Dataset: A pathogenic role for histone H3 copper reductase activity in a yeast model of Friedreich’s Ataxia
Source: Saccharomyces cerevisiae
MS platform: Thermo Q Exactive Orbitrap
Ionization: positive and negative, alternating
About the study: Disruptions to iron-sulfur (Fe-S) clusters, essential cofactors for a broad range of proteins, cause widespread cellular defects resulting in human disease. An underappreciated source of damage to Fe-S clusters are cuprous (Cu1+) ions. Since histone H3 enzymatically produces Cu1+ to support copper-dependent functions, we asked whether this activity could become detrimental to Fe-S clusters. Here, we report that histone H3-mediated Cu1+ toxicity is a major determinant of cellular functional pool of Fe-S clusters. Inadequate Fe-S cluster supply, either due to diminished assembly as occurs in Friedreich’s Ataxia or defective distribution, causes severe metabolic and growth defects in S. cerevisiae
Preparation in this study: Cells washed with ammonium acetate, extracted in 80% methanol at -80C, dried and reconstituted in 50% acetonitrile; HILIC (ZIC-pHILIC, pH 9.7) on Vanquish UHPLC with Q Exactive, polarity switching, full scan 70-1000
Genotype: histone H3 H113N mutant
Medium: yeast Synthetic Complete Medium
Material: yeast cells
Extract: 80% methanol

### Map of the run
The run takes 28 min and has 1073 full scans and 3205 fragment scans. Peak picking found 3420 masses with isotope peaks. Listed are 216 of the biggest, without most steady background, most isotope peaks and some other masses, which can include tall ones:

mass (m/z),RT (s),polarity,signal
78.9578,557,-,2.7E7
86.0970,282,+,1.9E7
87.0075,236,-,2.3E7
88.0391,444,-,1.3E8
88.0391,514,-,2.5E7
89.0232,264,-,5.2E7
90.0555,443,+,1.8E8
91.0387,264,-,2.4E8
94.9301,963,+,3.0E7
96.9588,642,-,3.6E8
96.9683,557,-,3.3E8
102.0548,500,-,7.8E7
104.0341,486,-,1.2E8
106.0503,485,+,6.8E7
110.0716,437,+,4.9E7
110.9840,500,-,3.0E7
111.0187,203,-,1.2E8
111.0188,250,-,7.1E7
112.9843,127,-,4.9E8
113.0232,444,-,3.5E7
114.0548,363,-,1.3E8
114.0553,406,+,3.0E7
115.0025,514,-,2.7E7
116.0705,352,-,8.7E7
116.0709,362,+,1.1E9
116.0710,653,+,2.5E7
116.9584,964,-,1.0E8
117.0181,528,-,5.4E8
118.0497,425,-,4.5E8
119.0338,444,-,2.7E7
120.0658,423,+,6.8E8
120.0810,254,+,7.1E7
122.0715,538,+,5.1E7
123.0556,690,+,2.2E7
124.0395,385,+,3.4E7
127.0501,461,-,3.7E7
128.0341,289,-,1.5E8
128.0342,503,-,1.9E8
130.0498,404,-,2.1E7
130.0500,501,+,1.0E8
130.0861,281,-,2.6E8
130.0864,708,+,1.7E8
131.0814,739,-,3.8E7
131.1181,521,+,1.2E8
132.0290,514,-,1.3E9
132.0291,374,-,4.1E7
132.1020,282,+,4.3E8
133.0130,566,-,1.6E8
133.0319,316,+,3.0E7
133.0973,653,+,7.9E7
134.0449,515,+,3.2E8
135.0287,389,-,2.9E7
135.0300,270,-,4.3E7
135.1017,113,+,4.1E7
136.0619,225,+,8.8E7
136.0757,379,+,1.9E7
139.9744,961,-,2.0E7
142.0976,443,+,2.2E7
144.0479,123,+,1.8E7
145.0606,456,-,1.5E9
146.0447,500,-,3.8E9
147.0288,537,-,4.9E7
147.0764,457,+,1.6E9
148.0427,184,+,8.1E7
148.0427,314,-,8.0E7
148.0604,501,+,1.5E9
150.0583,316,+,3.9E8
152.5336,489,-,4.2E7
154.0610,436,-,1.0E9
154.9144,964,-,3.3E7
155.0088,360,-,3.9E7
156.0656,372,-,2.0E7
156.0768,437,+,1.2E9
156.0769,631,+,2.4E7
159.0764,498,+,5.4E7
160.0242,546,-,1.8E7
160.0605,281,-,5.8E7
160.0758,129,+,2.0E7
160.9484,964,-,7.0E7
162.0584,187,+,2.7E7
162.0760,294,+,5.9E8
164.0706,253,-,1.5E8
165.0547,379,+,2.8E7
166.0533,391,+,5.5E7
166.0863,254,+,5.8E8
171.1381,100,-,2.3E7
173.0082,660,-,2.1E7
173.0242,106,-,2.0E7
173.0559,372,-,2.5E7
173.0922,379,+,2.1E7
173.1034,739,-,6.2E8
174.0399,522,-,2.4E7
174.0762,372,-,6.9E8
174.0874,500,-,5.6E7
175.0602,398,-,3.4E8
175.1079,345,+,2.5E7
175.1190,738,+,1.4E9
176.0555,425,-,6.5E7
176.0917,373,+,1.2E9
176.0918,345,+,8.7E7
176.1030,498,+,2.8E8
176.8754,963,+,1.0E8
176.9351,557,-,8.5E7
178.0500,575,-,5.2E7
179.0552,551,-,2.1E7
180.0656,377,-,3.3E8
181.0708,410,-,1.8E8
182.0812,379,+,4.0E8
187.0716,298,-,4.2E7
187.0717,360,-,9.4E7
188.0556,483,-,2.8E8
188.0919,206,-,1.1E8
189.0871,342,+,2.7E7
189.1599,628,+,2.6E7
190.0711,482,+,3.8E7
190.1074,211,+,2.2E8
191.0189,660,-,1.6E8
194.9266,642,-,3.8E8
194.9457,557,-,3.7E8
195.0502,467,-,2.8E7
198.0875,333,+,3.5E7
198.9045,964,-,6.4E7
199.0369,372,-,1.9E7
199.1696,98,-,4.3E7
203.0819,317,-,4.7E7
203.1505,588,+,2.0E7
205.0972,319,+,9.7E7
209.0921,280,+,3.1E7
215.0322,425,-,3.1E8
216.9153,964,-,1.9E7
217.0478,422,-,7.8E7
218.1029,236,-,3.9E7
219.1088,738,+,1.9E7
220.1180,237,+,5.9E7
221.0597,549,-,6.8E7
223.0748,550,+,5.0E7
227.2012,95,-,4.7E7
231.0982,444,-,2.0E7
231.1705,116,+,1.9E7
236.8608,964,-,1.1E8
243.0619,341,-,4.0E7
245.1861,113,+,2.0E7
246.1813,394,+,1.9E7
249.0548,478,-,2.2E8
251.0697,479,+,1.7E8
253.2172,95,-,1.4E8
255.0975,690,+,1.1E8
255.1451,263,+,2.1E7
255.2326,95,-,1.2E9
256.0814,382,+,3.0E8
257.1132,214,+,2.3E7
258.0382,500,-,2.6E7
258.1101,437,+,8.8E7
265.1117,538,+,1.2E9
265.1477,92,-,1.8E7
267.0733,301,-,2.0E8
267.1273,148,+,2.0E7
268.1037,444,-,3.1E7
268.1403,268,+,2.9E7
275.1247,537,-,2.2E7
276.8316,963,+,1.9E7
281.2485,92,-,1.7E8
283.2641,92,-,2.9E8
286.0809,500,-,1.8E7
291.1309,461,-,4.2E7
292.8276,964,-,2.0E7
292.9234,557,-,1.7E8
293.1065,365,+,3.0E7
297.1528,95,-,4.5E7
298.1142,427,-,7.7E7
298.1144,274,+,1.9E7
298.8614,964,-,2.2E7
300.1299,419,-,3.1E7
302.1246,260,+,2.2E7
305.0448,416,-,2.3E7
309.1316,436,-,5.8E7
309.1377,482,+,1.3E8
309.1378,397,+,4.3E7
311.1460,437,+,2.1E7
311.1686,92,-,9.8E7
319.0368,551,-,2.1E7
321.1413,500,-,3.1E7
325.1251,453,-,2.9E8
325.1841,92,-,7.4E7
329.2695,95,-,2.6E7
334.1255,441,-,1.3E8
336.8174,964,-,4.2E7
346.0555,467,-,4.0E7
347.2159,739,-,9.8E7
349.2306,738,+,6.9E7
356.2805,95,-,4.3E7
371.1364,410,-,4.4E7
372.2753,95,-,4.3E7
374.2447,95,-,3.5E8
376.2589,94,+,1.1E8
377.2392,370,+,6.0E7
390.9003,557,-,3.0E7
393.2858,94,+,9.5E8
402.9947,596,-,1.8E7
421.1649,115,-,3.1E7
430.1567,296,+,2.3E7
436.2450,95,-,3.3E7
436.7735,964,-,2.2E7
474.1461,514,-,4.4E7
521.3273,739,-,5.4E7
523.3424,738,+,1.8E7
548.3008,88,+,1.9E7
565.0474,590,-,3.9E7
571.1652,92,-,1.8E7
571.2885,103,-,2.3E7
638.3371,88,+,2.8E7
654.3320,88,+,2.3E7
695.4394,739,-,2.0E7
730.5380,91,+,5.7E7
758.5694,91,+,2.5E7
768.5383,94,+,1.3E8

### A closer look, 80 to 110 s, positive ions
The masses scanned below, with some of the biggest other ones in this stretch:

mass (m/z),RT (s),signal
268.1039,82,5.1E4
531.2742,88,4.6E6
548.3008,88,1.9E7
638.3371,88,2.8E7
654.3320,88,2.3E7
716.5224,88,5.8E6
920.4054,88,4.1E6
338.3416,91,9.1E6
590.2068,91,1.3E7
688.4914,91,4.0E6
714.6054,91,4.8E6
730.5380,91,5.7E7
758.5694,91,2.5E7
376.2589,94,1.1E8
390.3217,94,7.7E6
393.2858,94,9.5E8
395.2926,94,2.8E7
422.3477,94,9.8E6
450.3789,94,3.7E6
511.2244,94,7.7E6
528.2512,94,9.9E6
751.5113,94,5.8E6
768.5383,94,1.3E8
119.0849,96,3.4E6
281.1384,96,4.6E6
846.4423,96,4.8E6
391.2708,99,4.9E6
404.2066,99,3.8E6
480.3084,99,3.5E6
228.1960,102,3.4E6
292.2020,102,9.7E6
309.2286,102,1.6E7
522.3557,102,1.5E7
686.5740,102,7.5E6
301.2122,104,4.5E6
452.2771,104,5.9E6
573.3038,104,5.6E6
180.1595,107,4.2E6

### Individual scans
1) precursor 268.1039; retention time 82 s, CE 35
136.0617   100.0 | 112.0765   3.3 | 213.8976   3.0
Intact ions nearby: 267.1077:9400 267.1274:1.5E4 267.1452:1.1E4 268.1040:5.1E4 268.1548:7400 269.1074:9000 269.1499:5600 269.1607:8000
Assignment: Best ion formula, uncertain: C10H14N5O4+.

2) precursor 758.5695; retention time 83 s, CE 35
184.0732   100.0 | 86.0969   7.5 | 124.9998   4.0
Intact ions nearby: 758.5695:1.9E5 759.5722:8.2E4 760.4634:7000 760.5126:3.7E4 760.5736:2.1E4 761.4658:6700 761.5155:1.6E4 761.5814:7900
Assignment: Lipid: PC 34:2 (C42H80NO8P, [M+H]+).

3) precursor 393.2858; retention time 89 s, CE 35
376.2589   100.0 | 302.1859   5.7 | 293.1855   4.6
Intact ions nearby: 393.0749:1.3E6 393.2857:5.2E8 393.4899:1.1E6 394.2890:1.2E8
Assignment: Losses from the precursor: NH3 to 376.2589. Tentatively CC(C)(C)C(=O)Nc1cc(NC(=O)C(C)(C)C)cc(NC(=O)C(C)(C)C)c1 or a related isomer (C21H33N3O3, [M+NH4]+).
Structure candidates for C21H33N3O3 [M+NH4]+, most likely first: CC(C)(C)C(=O)Nc1cc(NC(=O)C(C)(C)C)cc(NC(=O)C(C)(C)C)c1: 46%; N-[3,5-bis(2-methylbutanoylamino)phenyl]-2-methylbutanamide, CCC(C)C(=O)Nc1cc(NC(=O)C(C)CC)cc(NC(=O)C(C)CC)c1: 5%; other: 49%

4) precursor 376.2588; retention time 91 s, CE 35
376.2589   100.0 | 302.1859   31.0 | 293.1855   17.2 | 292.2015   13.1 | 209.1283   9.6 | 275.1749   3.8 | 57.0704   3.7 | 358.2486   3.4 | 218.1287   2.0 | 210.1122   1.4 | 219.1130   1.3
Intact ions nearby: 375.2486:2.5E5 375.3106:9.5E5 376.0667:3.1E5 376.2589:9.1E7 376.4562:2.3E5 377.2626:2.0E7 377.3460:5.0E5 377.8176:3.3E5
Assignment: Elutes with scan 3, and together they fit one molecule, C21H33N3O3, as [M+NH4]+ there and [M+H]+ here. That would make the ion C21H34N3O3+.

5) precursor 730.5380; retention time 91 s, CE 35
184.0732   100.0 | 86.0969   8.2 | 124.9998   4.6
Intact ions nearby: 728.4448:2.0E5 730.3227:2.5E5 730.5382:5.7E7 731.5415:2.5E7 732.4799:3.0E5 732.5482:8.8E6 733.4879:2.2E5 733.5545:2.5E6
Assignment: Fragments are those of a phosphatidylcholine. Mass fits PC 32:2, C40H76NO8P, as [M+H]+.

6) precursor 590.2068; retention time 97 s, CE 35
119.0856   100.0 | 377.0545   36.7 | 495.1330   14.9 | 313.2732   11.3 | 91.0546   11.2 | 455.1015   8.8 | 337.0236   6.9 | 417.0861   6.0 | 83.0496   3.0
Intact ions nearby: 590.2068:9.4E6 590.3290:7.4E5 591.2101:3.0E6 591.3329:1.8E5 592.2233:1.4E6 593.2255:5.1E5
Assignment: Small ions: 119.0856 C9H11+, 91.0546 C7H7+. Formula candidates: C29H38NO8P2+, score 0.38.

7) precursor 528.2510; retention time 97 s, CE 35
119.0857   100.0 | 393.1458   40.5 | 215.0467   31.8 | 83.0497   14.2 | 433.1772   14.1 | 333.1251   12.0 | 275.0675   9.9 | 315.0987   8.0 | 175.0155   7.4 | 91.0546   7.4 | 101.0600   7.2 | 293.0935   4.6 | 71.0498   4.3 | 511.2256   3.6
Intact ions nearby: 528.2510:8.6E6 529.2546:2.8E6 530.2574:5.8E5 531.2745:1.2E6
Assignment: Best ion formula, uncertain: C29H39NO6P+.

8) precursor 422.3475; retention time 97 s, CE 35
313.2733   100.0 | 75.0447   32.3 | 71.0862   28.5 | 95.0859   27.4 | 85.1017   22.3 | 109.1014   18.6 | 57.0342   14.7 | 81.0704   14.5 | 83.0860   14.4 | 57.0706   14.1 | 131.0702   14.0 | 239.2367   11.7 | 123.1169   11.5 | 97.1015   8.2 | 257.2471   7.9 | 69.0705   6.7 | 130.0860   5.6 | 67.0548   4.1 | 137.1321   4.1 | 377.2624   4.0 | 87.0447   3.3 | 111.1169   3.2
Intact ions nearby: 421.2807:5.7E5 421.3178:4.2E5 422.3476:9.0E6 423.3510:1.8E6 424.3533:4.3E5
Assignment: Ion formula C22H48NO6+; adduct and structure open. Likely class: Glycerolipids.

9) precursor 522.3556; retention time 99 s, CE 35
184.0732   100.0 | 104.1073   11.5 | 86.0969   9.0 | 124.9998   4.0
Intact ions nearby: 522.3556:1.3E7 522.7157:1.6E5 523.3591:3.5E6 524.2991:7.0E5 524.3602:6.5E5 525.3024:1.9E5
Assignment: lysophosphatidylcholine; LPC 18:1; C26H52NO7P; [M+H]+.

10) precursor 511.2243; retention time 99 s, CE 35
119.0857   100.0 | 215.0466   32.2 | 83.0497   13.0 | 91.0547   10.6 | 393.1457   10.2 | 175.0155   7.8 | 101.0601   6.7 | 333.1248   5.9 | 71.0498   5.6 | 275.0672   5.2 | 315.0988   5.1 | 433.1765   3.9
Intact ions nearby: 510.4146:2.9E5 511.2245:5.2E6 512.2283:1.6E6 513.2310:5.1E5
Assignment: Best ion formula, uncertain: C29H36O6P+.
Structure candidates for C29H35O6P [M+H]+, most likely first: CC(C)(c1ccccc1)c1ccc(OP2(=O)OCC(CO)(CO)CO2)c(C(C)(C)c2ccccc2)c1 (in silico): 10%; other: 90%

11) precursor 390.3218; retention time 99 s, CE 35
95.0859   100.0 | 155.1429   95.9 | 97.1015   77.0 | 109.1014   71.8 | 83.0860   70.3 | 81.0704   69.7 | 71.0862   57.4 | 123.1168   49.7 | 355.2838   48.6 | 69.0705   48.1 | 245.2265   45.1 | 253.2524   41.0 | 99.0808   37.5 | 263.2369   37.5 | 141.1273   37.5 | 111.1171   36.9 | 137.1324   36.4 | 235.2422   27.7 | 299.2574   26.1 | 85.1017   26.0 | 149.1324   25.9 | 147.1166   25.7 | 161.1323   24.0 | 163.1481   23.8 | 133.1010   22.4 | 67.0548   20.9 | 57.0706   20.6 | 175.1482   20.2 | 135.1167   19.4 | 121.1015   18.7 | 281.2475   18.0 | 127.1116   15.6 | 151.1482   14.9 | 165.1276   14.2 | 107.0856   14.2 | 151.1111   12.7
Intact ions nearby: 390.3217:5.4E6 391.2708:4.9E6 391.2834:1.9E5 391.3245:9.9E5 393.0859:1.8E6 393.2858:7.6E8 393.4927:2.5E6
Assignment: Ion formula C21H44NO5+; adduct and structure open.

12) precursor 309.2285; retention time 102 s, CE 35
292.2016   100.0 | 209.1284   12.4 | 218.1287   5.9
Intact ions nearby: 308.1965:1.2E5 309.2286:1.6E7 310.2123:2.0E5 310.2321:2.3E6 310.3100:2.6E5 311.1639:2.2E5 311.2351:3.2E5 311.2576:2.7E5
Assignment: C16H29N4O2+; most likely C16H25N3O2 as [M+NH4]+. No structure assigned. Likely class: Organonitrogen compounds. This ion alone may not settle the call.

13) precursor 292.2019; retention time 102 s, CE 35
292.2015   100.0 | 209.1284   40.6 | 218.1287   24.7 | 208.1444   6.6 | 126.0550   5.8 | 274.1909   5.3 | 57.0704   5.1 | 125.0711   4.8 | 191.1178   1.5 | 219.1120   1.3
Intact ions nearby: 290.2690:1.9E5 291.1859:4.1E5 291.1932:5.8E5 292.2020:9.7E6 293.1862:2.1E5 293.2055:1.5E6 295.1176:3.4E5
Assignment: Elutes with scan 12, and the two masses fit one molecule, C16H25N3O2, as [M+NH4]+ there and [M+H]+ here. So this ion is probably C16H26N3O2+.

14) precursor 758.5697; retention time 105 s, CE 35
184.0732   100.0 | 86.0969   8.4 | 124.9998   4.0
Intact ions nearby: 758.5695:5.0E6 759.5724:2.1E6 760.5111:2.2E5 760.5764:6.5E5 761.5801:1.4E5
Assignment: [M+H]+ of PC 34:2, C42H80NO8P (rule-based lipid annotation).

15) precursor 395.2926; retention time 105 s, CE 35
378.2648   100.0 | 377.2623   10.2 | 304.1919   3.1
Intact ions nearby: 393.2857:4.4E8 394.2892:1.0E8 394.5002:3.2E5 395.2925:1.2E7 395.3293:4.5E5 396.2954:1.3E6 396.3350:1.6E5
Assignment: Losses from the precursor: NH3 to 378.2648. Best ion formula, uncertain: C21H37N4O3+. What was isolated is the M+2 isotope of that ion.

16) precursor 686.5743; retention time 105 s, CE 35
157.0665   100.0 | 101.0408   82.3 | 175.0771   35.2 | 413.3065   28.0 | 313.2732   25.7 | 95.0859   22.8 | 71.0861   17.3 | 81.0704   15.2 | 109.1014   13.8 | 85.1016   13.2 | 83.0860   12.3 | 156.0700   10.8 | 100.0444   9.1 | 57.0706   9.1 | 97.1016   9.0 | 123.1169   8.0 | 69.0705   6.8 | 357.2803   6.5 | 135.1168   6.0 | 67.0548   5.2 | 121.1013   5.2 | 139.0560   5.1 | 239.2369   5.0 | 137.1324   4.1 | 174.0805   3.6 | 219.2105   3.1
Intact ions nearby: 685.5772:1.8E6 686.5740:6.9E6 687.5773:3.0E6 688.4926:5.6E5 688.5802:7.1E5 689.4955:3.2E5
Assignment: Small ions: 109.1014 C8H13+, 95.0859 C7H11+, 85.1016 C6H13+, 81.0704 C6H9+, 71.0861 C5H11+.

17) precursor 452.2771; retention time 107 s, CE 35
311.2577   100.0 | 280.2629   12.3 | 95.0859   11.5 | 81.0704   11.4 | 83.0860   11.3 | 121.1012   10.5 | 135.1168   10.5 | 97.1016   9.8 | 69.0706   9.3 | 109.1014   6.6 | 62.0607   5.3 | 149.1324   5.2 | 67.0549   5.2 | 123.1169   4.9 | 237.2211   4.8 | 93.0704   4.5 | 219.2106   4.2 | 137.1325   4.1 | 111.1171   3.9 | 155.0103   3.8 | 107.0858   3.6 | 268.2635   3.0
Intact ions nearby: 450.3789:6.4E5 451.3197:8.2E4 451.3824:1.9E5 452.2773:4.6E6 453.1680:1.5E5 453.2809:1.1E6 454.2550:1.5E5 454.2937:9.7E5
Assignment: Level 3: LPE 16:1 | C21H42NO7P | [M+H]+.

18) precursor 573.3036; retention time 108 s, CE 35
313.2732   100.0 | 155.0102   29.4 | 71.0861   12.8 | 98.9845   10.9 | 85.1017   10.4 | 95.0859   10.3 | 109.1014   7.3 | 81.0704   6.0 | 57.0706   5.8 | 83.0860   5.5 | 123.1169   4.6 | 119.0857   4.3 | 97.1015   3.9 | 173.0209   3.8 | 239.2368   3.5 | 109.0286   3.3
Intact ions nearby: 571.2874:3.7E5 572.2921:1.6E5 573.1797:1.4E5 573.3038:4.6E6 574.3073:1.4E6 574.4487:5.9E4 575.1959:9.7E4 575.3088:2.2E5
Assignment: Likely the lipid LPI 16:0 (C25H49O12P, [M+H]+).

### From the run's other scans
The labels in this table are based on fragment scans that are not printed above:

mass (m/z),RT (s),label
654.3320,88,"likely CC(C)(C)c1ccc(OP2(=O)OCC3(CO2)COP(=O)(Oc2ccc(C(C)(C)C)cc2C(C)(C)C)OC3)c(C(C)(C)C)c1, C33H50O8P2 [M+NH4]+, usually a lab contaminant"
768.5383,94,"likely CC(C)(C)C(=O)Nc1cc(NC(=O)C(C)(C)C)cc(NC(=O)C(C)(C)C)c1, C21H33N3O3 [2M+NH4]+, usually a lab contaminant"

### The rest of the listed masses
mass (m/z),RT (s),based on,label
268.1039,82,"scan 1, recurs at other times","tentatively C10H14N5O4+ (perhaps background, or a peak's tail)"
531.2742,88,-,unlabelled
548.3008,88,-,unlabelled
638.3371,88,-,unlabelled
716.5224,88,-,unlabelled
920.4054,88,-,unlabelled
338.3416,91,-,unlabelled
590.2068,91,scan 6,unlabelled
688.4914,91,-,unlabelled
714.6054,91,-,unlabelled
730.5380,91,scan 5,"PC 32:2, C40H76NO8P [M+H]+"
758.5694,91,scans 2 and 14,"PC 34:2, C42H80NO8P [M+H]+"
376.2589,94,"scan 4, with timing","probably [M+H]+ of the molecule that gives 768.5383 (C21H33N3O3), usually a lab contaminant"
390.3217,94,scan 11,C21H44NO5+
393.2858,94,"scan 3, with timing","probably [M+NH4]+ of the molecule that gives 768.5383 (C21H33N3O3), usually a lab contaminant"
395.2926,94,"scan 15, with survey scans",probably an isotope peak of 393.2858
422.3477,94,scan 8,C22H48NO6+
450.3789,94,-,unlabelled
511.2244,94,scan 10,tentatively C29H36O6P+
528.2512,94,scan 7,tentatively C29H39NO6P+
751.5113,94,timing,"probably [2M+H]+ of the molecule that gives 768.5383 (C21H33N3O3), usually a lab contaminant"
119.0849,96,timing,probably an in-source fragment of the molecule that gives 511.2244 (tentatively C29H36O6P+)
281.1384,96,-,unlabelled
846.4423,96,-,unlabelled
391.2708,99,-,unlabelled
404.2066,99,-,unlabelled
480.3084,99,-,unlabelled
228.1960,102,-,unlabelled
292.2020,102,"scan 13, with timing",probably [M+H]+ of the molecule that gives 309.2286 (C16H25N3O2)
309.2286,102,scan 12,probably C16H25N3O2 [M+NH4]+
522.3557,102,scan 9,"LPC 18:1, C26H52NO7P [M+H]+"
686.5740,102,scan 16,unlabelled
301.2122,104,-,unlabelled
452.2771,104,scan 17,"LPE 16:1, C21H42NO7P [M+H]+"
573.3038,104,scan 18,"likely LPI 16:0, C25H49O12P [M+H]+"
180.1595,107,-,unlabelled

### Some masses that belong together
- At 94 s, 4 masses probably come from one molecule, likely CC(C)(C)C(=O)Nc1cc(NC(=O)C(C)(C)C)cc(NC(=O)C(C)(C)C)c1 (C21H33N3O3), usually a lab contaminant: 768.5383 [2M+NH4]+, 376.2589 [M+H]+, 393.2858 [M+NH4]+ and 751.5113 [2M+H]+.
- At 102 s, 2 masses probably come from one molecule, C16H25N3O2: 309.2286 [M+NH4]+ and 292.2020 [M+H]+.